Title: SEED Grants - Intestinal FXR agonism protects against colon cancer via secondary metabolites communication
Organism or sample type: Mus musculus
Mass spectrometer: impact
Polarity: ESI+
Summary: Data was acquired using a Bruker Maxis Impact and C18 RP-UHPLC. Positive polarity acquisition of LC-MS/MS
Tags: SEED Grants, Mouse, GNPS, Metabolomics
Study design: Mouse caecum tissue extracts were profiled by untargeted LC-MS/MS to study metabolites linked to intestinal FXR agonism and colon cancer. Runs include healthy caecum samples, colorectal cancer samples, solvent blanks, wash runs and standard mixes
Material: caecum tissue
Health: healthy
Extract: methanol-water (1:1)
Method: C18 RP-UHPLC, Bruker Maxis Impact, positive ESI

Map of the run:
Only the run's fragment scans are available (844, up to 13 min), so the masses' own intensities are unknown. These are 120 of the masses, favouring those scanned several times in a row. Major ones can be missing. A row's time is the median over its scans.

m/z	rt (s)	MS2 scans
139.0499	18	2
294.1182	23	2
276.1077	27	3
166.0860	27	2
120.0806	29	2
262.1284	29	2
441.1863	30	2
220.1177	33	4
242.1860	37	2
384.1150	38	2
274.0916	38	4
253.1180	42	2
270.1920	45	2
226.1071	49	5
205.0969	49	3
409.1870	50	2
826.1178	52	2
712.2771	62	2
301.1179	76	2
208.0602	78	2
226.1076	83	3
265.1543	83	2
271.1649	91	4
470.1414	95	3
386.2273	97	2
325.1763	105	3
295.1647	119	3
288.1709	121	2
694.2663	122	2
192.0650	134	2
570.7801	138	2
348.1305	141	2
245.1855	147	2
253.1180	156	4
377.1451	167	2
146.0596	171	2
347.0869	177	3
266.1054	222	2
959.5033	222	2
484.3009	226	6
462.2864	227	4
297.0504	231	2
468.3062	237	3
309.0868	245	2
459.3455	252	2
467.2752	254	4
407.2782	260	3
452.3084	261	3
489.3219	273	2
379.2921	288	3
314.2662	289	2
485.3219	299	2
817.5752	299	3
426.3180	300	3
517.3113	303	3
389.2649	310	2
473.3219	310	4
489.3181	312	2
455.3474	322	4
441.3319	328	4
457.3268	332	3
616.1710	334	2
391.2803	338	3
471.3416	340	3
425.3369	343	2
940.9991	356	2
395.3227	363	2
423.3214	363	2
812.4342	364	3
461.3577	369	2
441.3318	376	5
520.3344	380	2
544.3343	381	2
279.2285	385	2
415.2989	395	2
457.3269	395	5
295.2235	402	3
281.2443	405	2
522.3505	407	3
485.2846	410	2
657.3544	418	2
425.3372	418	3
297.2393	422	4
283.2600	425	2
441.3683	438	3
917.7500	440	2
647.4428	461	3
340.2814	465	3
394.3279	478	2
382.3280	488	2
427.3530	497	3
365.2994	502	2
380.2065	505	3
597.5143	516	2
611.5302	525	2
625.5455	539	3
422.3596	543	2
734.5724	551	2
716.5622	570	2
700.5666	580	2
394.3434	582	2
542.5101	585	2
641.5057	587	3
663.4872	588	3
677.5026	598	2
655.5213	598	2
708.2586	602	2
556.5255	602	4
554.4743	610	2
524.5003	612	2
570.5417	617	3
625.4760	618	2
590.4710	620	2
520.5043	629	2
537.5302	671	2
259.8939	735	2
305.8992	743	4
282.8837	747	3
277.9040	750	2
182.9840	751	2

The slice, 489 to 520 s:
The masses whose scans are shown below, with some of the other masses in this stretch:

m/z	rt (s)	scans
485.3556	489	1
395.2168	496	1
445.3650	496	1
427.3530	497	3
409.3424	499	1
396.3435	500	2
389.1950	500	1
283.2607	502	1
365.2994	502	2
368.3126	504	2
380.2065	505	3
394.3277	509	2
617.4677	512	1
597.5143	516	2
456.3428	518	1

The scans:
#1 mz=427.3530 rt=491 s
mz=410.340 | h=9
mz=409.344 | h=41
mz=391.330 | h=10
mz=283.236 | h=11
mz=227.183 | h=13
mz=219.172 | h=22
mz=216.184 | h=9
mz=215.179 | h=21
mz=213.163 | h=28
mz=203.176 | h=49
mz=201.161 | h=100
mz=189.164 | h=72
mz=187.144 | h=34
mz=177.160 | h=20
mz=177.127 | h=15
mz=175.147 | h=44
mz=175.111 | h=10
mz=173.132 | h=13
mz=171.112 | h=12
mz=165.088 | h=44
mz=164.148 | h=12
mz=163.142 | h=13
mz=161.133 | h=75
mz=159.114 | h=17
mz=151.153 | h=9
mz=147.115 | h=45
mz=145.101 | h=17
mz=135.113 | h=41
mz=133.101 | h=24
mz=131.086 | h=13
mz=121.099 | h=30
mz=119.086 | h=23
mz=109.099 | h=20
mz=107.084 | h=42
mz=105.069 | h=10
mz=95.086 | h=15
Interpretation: The ion is C29H47O2+.
Peak formulas, by exact mass: 409.344: C29H45O+ (loss of H2O) | 391.330: C29H43+ (loss of 2 H2O) | 219.172: C15H23O+ | 215.179: C16H23+ | 213.163: C16H21+ | 201.161: C15H21+ | 189.164: C14H21+ | 177.127: C12H17O+ | 175.147: C13H19+ | 175.111: C12H15O+ | 173.132: C13H17+ | 165.088: C10H13O2+ | 161.133: C12H17+ | 147.115: C11H15+ | 145.101: C11H13+ | 133.101: C10H13+ | 131.086: C10H11+ | 119.086: C9H11+ | 109.099: C8H13+ | 107.084: C8H11+ | 105.069: C8H9+ | 95.086: C7H11+

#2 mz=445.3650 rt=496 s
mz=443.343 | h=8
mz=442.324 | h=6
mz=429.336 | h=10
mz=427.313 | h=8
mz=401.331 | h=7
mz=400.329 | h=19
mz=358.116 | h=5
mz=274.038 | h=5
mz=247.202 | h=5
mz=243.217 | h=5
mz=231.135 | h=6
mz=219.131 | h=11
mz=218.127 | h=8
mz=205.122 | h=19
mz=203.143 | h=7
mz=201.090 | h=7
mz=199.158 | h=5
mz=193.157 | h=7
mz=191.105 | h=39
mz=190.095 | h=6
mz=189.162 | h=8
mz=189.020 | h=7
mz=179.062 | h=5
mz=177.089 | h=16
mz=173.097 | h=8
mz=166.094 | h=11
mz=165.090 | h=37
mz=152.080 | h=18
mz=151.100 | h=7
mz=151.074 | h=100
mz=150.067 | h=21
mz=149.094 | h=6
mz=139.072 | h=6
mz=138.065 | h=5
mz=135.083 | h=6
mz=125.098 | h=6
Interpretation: Ion C29H49O3+, likely [M+H]+ of C29H48O3; structure open.
Peak formulas, by exact mass: 429.336: C28H45O3+ (loss of CH4) | 247.202: C17H27O+ (loss of C12H22O2) | 231.135: C15H19O2+ | 205.122: C13H17O2+ | 203.143: C14H19O+ | 201.090: C13H13O2+ | 193.157: C13H21O+ | 191.105: C12H15O2+ | 189.162: C14H21+ | 177.089: C11H13O2+ | 165.090: C10H13O2+ | 151.074: C9H11O2+ | 149.094: C10H13O+

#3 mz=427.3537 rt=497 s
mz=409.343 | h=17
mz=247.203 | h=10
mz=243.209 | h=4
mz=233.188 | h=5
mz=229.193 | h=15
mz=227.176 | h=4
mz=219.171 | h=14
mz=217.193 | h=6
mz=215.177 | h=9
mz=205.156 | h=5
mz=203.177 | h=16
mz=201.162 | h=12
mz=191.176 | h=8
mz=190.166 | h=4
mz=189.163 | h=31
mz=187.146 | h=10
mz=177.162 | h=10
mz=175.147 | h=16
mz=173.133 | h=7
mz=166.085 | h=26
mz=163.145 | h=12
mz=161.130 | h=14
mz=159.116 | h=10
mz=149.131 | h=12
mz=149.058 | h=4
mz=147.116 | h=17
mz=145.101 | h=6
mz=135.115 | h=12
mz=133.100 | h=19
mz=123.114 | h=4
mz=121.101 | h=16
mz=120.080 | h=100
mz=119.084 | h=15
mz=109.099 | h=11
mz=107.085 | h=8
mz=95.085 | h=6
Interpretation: Mass differences fit H2O to 409.343. Ranked ion formulas (unconfirmed): C24H47N2O4+, score 0.67. Top candidate: [M+H]+ of C24H46N2O4. Assuming C24H47N2O4+: assigned product ions: 409.343 C24H45N2O3+, 247.203 C12H27N2O3+, 229.193 C17H25+, 217.193 C16H25+, 205.156 C14H21O+, 203.177 C15H23+, 201.162 C15H21+, 191.176 C9H23N2O2+, 189.163 C14H21+, 187.146 C14H19+, 177.162 C13H21+, 175.147 C13H19+, 173.133 C13H17+, 166.085 C9H12NO2+, 163.145 C7H19N2O2+, 161.130 C12H17+, 159.116 C12H15+, 149.131 C11H17+, 149.058 C9H9O2+, 147.116 C11H15+, 145.101 C11H13+, 135.115 C10H15+, 133.100 C10H13+, 121.101 C9H13+, 120.080 C8H10N+, 119.084 C9H11+, 109.099 C8H13+, 107.085 C8H11+, 95.085 C7H11+. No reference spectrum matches.

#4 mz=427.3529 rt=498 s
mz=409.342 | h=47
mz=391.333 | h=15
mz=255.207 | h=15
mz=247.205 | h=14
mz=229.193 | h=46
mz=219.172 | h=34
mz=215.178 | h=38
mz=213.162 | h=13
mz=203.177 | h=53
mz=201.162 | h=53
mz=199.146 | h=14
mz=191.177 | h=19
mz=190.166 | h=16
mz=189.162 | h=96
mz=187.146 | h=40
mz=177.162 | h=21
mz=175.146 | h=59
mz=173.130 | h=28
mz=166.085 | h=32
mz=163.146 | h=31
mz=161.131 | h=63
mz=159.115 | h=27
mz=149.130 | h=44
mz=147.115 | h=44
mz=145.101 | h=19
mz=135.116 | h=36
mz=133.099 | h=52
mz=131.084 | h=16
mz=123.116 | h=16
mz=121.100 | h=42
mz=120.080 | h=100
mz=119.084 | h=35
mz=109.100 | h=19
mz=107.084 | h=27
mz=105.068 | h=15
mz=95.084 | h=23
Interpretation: Mass differences fit H2O to 409.342, 2 H2O to 391.333. Ranked ion formulas (unconfirmed): C24H47N2O4+, score 0.74. Top candidate: [M+H]+ of C24H46N2O4. Assuming C24H47N2O4+: fragments: 409.342 C24H45N2O3+, 391.333 C24H43N2O2+, 255.207 C14H27N2O2+, 219.172 C15H23O+, 215.178 C16H23+, 213.162 C16H21+, 201.162 C15H21+, 199.146 C15H19+, 189.162 C14H21+, 187.146 C14H19+, 177.162 C13H21+, 175.146 C13H19+, 173.130 C13H17+, 166.085 C9H12NO2+, 163.146 C12H19+, 161.131 C12H17+, 159.115 C12H15+, 149.130 C6H17N2O2+, 147.115 C11H15+, 145.101 C11H13+, 135.116 C10H15+, 133.099 C10H13+, 131.084 C10H11+, 123.116 C9H15+, 121.100 C9H13+, 120.080 C8H10N+, 119.084 C9H11+, 109.100 C8H13+, 107.084 C8H11+, 105.068 C8H9+, 95.084 C7H11+. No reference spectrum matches.

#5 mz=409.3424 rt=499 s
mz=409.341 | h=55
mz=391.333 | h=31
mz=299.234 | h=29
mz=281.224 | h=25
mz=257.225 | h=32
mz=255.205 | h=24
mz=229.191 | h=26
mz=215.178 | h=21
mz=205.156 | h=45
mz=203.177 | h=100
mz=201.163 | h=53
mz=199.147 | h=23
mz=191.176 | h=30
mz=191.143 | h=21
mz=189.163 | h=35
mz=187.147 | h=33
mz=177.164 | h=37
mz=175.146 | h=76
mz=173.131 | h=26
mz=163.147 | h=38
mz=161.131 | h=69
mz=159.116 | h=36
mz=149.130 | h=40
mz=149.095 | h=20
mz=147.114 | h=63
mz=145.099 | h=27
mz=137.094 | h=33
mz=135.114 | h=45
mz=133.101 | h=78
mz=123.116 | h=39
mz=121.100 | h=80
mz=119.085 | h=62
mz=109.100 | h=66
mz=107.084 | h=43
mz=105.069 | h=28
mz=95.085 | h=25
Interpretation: Tentative composition C24H45N2O3+. This ion alone may not settle the call.
Peak formulas, by exact mass: 409.341: C24H45N2O3+ (precursor) | 391.333: C24H43N2O2+ (loss of H2O) | 255.205: C14H27N2O2+ (loss of C10H18O) | 229.191: C12H25N2O2+ (loss of C12H20O) | 215.178: C16H23+ | 203.177: C15H23+ | 201.163: C15H21+ | 199.147: C15H19+ | 191.143: C13H19O+ | 189.163: C14H21+ | 187.147: C14H19+ | 177.164: C13H21+ | 175.146: C13H19+ | 173.131: C13H17+ | 163.147: C12H19+ | 161.131: C12H17+ | 159.116: C12H15+ | 149.130: C11H17+ | 149.095: C10H13O+ | 145.099: C11H13+ | 137.094: C9H13O+ | 133.101: C10H13+ | 123.116: C9H15+ | 121.100: C9H13+ | 119.085: C9H11+ | 109.100: C8H13+ | 107.084: C8H11+ | 105.069: C8H9+ | 95.085: C7H11+

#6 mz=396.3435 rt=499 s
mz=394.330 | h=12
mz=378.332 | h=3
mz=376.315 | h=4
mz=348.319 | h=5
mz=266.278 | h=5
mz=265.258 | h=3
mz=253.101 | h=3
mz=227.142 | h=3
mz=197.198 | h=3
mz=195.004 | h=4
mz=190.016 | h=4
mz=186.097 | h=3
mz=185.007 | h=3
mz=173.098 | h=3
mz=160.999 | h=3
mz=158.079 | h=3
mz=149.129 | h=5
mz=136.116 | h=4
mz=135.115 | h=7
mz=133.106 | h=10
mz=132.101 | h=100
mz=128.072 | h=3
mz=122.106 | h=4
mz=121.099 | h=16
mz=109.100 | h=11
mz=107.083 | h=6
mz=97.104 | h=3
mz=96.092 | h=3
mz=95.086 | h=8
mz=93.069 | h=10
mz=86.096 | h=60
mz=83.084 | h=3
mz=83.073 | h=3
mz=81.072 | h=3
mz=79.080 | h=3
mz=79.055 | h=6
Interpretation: Likely the lipid FA 18:1 amide of leucine (C24H45NO3, [M+H]+).
Peak formulas, by exact mass: 135.115: C10H15+ | 132.101: C6H14NO2+ | 121.099: C9H13+ | 109.100: C8H13+ | 107.083: C8H11+ | 95.086: C7H11+ | 93.069: C7H9+ | 86.096: C5H12N+ | 79.055: C6H7+

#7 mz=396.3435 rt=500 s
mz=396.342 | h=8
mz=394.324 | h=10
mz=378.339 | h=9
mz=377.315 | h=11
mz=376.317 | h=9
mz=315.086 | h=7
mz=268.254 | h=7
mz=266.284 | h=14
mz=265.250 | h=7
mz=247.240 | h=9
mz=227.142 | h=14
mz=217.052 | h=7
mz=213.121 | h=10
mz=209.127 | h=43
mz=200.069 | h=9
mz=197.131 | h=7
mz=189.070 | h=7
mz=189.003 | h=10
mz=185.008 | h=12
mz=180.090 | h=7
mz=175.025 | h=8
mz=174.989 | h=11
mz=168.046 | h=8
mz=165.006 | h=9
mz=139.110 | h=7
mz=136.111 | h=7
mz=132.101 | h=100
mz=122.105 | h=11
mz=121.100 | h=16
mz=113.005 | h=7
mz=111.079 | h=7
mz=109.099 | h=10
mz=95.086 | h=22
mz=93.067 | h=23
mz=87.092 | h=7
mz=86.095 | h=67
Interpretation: A weak lead: FA 18:1 amide of leucine, C24H45NO3, [M+H]+.
Peak formulas, by exact mass: 396.342: C24H46NO3+ (precursor) | 378.339: C24H44NO2+ (loss of H2O) | 266.284: C18H36N+ (loss of C6H10O3) | 265.250: C18H33O+ (loss of C6H13NO2) | 247.240: C18H31+ (loss of C6H15NO3) | 197.131: C15H17+ | 139.110: C9H15O+ | 136.111: C9H14N+ | 132.101: C6H14NO2+ | 121.100: C9H13+ | 111.079: C7H11O+ | 95.086: C7H11+ | 86.095: C5H12N+

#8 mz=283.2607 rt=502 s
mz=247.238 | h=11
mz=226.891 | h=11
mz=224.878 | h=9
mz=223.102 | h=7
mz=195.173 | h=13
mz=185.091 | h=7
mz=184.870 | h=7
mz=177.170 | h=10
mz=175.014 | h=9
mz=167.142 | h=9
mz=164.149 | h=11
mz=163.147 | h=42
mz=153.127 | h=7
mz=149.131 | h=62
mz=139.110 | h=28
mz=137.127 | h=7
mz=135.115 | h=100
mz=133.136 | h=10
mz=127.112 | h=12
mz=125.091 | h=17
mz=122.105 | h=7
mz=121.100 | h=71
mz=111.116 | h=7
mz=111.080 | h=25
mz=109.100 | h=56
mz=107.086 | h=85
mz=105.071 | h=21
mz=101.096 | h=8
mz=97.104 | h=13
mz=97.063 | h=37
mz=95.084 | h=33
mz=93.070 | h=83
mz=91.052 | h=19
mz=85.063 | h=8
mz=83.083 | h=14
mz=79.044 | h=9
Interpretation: Ion C18H35O2+, likely [M+H]+ of C18H34O2; structure open.
Peak formulas, by exact mass: 195.173: C13H23O+ (loss of C5H12O) | 167.142: C11H19O+ (loss of C7H16O) | 153.127: C10H17O+ (loss of C8H18O) | 149.131: C11H17+ | 139.110: C9H15O+ (loss of C9H20O) | 135.115: C10H15+ | 127.112: C8H15O+ (loss of C10H20O) | 121.100: C9H13+ | 111.116: C8H15+ (loss of C10H20O2) | 111.080: C7H11O+ (loss of C11H24O) | 109.100: C8H13+ (loss of C10H22O2) | 107.086: C8H11+ | 105.071: C8H9+ | 101.096: C6H13O+ (loss of C12H22O) | 97.063: C6H9O+ (loss of C12H26O) | 95.084: C7H11+ (loss of C11H24O2) | 93.070: C7H9+ | 91.052: C7H7+ | 85.063: C5H9O+ (loss of C13H26O)

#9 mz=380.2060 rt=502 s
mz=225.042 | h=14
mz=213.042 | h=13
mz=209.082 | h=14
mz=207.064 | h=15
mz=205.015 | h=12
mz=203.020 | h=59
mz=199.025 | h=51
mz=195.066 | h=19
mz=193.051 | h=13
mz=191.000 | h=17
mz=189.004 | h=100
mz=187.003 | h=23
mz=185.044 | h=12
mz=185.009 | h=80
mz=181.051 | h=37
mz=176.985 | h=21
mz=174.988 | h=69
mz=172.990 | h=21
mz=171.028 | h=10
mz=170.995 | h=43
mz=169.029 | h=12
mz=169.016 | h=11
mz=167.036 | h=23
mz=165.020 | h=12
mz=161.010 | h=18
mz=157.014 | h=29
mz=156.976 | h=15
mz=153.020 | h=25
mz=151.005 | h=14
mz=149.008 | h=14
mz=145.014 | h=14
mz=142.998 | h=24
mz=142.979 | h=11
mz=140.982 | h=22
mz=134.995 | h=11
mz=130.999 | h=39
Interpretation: Likely metal adduct ion.

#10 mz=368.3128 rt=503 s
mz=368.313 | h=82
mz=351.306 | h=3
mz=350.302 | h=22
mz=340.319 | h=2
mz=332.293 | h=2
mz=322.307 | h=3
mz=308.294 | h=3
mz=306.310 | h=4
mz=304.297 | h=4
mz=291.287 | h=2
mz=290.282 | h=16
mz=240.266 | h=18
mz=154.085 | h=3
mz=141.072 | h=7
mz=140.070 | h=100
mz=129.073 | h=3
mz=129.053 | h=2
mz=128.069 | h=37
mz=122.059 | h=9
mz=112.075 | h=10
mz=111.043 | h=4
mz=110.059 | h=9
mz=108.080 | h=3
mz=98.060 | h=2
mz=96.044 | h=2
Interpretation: The ion is C22H42NO3+.
Peak formulas, by exact mass: 368.313: C22H42NO3+ (precursor) | 350.302: C22H40NO2+ (loss of H2O) | 304.297: C21H38N+ (loss of CH2O2 + H2O) | 290.282: C20H36N+ (loss of C2H6O3) | 240.266: C16H34N+ (loss of C6H8O3) | 140.070: C7H10NO2+ | 128.069: C6H10NO2+ | 122.059: C7H8NO+ | 112.075: C6H10NO+ | 110.059: C6H8NO+

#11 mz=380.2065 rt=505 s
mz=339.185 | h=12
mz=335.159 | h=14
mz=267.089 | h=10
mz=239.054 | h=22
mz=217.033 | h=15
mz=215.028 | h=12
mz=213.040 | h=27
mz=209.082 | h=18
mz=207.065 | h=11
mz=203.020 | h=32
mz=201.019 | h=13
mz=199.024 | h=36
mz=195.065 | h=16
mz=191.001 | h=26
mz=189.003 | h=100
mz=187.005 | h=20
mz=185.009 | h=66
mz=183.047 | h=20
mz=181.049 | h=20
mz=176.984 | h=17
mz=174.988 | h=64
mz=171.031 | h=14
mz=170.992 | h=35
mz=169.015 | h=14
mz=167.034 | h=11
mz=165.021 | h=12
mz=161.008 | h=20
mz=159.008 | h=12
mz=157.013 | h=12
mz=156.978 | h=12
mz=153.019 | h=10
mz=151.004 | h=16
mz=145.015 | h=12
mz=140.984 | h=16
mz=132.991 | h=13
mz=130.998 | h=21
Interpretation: Likely metal adduct ion.

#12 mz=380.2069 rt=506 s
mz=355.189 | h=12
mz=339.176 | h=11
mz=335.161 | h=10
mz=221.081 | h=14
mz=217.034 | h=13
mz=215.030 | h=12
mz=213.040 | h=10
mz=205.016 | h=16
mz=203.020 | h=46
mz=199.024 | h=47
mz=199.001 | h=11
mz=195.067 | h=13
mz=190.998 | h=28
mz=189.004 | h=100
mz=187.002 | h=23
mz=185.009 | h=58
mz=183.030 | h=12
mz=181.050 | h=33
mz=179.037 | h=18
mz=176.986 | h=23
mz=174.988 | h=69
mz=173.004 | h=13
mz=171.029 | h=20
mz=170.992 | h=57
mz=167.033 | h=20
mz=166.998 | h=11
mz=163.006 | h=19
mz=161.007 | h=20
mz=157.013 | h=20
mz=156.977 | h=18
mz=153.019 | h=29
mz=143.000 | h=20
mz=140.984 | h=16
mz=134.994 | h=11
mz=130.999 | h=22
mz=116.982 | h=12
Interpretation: Likely metal adduct ion.

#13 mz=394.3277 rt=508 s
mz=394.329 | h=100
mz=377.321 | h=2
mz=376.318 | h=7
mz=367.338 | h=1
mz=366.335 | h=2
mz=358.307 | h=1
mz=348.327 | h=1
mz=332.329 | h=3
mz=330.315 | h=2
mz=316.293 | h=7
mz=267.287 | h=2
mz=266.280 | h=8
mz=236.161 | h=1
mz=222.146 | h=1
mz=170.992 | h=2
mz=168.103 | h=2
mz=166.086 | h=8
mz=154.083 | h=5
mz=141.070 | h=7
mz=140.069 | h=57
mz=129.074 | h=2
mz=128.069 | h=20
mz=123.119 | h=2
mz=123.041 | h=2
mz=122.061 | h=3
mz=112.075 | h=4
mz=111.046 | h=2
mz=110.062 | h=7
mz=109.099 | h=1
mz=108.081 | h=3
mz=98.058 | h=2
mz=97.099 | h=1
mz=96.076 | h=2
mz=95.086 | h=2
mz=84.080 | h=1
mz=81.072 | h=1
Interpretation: The ion is C24H44NO3+.
Peak formulas, by exact mass: 394.329: C24H44NO3+ (precursor) | 376.318: C24H42NO2+ (loss of H2O) | 332.329: C23H42N+ (loss of CH2O3) | 266.280: C18H36N+ (loss of C6H8O3) | 166.086: C9H12NO2+ | 140.069: C7H10NO2+ | 128.069: C6H10NO2+ | 122.061: C7H8NO+ | 112.075: C6H10NO+ | 108.081: C7H10N+

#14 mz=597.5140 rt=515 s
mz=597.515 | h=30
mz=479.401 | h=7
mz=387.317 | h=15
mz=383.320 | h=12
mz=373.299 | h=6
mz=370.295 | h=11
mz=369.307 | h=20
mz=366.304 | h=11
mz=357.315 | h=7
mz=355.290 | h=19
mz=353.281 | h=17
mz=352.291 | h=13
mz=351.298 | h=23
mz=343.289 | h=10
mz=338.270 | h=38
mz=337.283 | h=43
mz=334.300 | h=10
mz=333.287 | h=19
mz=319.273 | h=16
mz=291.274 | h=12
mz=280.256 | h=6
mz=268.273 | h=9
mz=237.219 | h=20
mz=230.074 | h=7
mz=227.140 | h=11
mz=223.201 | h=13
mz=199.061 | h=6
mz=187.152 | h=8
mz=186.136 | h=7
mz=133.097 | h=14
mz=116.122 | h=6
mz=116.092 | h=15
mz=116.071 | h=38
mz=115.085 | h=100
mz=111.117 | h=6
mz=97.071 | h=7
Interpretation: [M+H]+ of C35H68N2O5; a weak lead is 5-amino-2-(9-undecanoyloxynonadecanoylamino)pentanoic acid, CCCCCCCCCCC(=O)OC(CCCCCCCCCC)CCCCCCCC(=O)NC(CCCN)C(=O)O or something close to it.
Peak formulas, by exact mass: 597.515: C35H69N2O5+ (precursor) | 387.317: C21H43N2O4+ | 370.295: C21H40NO4+ | 369.307: C21H41N2O3+ | 355.290: C20H39N2O3+ | 353.281: C20H37N2O3+ | 351.298: C21H39N2O2+ | 338.270: C20H36NO3+ | 337.283: C20H37N2O2+ | 319.273: C20H35N2O+ | 237.219: C16H29O+ | 199.061: C9H11O5+ | 133.097: C5H13N2O2+ | 116.071: C5H10NO2+ | 115.085: C5H11N2O+ | 111.117: C8H15+

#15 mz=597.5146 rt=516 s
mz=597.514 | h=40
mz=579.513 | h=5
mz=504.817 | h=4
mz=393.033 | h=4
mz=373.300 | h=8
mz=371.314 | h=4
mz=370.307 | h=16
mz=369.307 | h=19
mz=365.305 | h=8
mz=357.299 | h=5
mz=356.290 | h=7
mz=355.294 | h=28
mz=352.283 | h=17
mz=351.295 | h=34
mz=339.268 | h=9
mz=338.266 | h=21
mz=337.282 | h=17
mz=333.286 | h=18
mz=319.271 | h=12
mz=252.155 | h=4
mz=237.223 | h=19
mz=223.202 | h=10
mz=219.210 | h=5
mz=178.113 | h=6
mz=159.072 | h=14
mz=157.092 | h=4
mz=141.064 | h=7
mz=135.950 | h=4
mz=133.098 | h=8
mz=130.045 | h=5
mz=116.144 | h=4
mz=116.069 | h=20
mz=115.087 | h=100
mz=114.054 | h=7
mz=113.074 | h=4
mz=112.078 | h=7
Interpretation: [M+H]+ of C35H68N2O5; a weak lead is 5-amino-2-(9-undecanoyloxynonadecanoylamino)pentanoic acid, CCCCCCCCCCC(=O)OC(CCCCCCCCCC)CCCCCCCC(=O)NC(CCCN)C(=O)O or something close to it.
Peak formulas, by exact mass: 597.514: C35H69N2O5+ (precursor) | 579.513: C35H67N2O4+ (loss of H2O) | 369.307: C21H41N2O3+ | 365.305: C23H41O3+ | 355.294: C20H39N2O3+ | 352.283: C21H38NO3+ | 351.295: C21H39N2O2+ | 338.266: C20H36NO3+ | 337.282: C20H37N2O2+ | 319.271: C20H35N2O+ | 237.223: C16H29O+ | 219.210: C16H27+ | 141.064: C6H9N2O2+ | 133.098: C5H13N2O2+ | 116.144: C7H18N+ | 116.069: C5H10NO2+ | 115.087: C5H11N2O+ | 114.054: C5H8NO2+

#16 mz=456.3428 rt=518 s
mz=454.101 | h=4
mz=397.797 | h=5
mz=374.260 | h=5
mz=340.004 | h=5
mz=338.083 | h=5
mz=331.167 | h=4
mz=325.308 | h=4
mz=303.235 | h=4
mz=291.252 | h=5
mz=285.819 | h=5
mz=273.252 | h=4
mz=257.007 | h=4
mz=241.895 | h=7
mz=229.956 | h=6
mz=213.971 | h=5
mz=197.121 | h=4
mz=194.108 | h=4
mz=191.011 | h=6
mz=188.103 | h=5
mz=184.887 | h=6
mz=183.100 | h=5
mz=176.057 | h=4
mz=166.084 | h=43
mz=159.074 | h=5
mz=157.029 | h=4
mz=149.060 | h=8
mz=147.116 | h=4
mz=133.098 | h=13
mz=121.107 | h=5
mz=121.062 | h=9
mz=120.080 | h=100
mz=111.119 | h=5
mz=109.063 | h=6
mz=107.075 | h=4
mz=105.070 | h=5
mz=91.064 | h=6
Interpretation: Ion C29H46NO3+, likely [M+H]+ of C29H45NO3; structure open.
Peak formulas, by exact mass: 325.308: C21H41O2+ (loss of C8H5NO) | 183.100: C10H15O3+ | 166.084: C9H12NO2+ | 149.060: C9H9O2+ | 147.116: C11H15+ | 120.080: C8H10N+ | 109.063: C7H9O+ | 105.070: C8H9+

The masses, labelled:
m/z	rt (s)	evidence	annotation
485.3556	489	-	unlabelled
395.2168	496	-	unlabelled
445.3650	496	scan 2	probably C29H48O3 [M+H]+
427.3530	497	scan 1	C29H47O2+
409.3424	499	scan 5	tentatively C24H45N2O3+
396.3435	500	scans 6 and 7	likely FA 18:1 amide of leucine, C24H45NO3 [M+H]+
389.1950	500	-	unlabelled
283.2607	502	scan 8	probably C18H34O2 [M+H]+
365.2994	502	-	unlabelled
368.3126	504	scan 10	C22H42NO3+
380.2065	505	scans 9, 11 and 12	probably a metal adduct ion
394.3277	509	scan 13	C24H44NO3+
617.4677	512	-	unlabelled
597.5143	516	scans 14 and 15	tentatively 5-amino-2-(9-undecanoyloxynonadecanoylamino)pentanoic acid or an isomer, C35H68N2O5 [M+H]+
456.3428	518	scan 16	probably C29H45NO3 [M+H]+